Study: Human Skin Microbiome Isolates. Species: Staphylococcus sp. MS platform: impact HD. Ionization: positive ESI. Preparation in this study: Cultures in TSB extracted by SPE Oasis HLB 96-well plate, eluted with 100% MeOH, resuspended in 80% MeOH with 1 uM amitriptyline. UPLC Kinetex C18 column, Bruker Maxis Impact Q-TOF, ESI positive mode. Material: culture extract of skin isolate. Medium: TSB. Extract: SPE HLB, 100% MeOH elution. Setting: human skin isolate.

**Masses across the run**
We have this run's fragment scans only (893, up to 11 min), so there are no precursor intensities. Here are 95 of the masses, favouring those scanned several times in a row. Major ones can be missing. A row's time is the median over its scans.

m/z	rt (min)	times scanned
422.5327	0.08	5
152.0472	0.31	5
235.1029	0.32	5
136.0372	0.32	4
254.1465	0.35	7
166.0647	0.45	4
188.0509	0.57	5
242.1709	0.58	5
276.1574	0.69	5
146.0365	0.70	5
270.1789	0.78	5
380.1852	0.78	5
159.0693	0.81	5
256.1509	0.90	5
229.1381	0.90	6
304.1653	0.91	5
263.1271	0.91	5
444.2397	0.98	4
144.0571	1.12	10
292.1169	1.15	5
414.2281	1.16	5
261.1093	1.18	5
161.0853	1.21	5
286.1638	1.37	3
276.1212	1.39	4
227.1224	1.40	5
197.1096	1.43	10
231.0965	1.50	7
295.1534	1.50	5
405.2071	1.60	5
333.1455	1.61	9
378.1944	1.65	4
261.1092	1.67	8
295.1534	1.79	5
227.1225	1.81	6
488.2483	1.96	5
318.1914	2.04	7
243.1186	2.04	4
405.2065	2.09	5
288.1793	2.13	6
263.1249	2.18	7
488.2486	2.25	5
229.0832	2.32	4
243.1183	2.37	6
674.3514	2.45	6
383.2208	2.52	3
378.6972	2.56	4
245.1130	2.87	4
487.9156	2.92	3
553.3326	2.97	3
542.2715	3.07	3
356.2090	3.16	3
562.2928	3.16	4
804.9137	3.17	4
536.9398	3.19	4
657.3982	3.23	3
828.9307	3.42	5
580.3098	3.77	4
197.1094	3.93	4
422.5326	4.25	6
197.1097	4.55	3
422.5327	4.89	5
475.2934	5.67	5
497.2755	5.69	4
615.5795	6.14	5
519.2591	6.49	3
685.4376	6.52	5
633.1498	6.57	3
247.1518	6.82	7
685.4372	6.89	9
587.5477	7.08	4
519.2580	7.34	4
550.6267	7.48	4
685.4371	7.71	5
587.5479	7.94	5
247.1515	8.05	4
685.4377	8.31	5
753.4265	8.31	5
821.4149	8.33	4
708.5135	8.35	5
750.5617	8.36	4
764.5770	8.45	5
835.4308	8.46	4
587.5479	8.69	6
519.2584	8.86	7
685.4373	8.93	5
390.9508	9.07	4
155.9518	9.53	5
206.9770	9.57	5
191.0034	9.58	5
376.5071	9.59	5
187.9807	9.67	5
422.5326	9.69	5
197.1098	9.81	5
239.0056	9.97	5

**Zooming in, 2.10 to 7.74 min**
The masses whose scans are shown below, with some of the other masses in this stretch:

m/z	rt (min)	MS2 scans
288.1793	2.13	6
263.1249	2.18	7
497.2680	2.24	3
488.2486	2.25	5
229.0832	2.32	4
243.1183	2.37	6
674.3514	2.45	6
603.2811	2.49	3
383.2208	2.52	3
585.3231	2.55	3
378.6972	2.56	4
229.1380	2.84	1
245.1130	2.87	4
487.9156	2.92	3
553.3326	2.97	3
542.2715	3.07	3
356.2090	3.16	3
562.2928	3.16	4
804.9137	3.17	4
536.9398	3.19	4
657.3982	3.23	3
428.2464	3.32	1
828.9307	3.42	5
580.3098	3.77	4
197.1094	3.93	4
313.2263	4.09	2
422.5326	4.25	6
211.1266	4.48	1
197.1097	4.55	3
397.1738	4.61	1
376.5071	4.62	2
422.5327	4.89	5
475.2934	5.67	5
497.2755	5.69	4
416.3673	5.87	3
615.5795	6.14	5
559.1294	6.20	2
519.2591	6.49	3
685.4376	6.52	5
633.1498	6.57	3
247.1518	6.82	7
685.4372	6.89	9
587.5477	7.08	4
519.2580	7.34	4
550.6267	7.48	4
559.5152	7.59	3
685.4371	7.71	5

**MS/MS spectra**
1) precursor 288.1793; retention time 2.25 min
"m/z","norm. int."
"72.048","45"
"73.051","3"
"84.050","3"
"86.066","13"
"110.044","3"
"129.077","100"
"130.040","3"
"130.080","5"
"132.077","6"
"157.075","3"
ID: Reads as magnesium adduct ion (MgC13H28O5+).

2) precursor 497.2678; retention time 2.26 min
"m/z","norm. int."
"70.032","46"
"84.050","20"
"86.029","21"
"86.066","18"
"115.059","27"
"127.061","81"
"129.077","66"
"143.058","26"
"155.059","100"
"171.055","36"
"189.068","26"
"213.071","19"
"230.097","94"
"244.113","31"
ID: Unknown.

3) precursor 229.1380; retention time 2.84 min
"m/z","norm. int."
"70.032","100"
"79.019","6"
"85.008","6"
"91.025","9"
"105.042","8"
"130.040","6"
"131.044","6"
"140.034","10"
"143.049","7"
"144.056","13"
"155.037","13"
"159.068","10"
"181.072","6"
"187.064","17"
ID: No confident match or formula.

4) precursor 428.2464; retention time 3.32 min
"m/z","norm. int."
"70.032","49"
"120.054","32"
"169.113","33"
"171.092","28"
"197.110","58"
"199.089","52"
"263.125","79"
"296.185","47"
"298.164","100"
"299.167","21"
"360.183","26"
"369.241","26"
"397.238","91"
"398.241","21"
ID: Neutral losses: C5H8 to 360.183. Small ions: 171.092 C11H11N2+.

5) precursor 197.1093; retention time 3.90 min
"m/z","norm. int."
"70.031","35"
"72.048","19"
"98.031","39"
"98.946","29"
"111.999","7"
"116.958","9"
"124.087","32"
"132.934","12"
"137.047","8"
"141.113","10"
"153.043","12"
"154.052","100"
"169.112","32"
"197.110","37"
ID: No confident match or formula.

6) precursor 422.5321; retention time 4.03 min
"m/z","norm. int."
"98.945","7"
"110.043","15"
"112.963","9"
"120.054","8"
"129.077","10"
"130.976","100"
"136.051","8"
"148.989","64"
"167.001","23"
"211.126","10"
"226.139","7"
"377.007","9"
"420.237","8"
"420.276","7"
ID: Likely inorganic or metal-containing ion.

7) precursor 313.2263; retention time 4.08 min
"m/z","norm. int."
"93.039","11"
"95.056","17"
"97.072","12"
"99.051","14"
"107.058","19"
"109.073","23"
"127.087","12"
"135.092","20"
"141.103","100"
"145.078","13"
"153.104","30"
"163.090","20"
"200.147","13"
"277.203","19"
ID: Small ions: 135.092 C8H11N2+.

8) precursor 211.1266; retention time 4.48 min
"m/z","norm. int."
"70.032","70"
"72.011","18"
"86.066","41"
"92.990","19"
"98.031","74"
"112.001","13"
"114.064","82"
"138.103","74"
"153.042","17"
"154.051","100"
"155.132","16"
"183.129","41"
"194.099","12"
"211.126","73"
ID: Neutral losses: NH3 to 194.099.

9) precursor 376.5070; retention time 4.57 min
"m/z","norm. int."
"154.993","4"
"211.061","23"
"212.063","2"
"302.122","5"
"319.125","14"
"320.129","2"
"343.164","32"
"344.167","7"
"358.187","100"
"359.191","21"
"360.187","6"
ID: Likely inorganic or metal-containing ion. This scan alone may not settle the call.

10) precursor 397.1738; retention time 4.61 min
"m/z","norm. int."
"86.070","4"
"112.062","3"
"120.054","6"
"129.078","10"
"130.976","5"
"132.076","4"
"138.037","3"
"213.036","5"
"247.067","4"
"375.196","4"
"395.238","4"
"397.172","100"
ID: Best ion formula, uncertain: C20H26N2NaO5+. This scan alone may not settle the call.

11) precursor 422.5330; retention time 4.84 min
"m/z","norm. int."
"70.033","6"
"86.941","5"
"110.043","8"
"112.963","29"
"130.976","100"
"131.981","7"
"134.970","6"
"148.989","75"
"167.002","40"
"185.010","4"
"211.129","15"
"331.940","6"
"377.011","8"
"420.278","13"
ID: Likely inorganic or metal-containing ion.

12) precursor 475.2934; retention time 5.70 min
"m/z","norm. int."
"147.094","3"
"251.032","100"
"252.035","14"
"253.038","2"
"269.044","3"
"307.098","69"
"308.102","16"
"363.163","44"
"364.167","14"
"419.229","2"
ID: Best ion formula, uncertain: C26H35N8O+. This ion alone may not settle the call. Much of the strong signal is not assigned to this ion.

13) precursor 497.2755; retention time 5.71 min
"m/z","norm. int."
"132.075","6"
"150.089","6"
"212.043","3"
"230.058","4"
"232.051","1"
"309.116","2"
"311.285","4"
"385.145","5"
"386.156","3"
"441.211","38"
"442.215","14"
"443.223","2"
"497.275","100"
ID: Best ion formula, uncertain: C26H34N8NaO+. This scan alone may not settle the call.
Assigned peaks: 497.275 precursor; 441.211 C22H26N8NaO+ (loss of C4H8); 150.089 C7H13NNaO+

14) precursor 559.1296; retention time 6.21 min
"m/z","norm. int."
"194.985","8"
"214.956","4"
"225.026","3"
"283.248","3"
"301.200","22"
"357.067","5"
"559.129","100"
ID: Best ion formula, uncertain: C26H25ClN6NaO3S+. This scan alone may not settle the call.

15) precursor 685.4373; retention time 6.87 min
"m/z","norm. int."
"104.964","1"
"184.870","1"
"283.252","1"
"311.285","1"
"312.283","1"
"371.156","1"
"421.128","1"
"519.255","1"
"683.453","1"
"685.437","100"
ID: Ion formula C42H63NaO4P+; adduct and structure open. This ion alone may not settle the call.

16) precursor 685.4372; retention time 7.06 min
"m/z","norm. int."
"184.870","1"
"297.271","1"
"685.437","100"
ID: [M+Na]+ of C42H63O4P; probably Tris(2,4-di-tert-butylphenyl)phosphate, CC(C)(C)c1ccc(OP(=O)(Oc2ccc(C(C)(C)C)cc2C(C)(C)C)Oc2ccc(C(C)(C)C)cc2C(C)(C)C)c(C(C)(C)C)c1 or a near isomer. This ion alone may not settle the call.

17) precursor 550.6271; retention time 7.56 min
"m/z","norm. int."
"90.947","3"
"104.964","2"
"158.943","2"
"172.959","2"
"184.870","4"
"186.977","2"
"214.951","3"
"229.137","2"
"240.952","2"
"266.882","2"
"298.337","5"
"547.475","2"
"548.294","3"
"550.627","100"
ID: Likely inorganic or metal-containing ion.

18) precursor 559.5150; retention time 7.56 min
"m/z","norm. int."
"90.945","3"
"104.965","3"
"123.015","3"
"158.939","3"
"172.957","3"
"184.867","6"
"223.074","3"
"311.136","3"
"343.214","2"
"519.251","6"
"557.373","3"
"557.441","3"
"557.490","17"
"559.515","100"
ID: Likely inorganic or metal-containing ion. This scan alone may not settle the call.

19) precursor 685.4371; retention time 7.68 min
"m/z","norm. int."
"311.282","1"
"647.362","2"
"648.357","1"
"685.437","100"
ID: Best ion formula, uncertain: C42H63NaO4P+. This ion alone may not settle the call.

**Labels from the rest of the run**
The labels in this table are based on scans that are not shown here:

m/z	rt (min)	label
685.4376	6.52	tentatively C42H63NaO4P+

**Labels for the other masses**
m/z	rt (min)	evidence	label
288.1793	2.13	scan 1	probably a magnesium adduct ion
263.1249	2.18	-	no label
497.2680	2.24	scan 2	no label
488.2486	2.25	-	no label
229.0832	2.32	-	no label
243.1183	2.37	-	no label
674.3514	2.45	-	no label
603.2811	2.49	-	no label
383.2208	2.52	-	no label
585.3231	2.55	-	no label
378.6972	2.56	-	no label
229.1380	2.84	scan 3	no label
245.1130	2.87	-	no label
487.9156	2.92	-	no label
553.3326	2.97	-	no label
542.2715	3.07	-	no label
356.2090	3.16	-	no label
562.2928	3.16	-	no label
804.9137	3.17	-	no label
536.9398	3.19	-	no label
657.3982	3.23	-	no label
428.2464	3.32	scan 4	no label
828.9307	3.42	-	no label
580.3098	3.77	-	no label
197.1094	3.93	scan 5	no label
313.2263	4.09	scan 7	no label
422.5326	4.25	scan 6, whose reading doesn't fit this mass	no label
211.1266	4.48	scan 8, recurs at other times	no label (perhaps background, or a peak's tail)
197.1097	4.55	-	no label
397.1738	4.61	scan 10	tentatively C20H26N2NaO5+
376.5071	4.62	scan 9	probably an inorganic or metal-containing ion
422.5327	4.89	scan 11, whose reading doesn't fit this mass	no label
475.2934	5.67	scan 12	tentatively C26H35N8O+ (the spectrum may be mixed)
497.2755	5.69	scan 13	tentatively C26H34N8NaO+
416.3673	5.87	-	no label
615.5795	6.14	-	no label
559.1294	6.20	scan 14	tentatively C26H25ClN6NaO3S+
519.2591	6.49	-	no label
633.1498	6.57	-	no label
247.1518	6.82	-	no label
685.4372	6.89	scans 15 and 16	likely Tris(2,4-di-tert-butylphenyl)phosphate or an isomer, C42H63O4P [M+Na]+, usually a lab contaminant
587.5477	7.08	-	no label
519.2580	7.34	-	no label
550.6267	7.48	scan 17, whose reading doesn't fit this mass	no label
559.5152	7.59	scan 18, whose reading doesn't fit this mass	no label
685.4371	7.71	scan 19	tentatively C42H63NaO4P+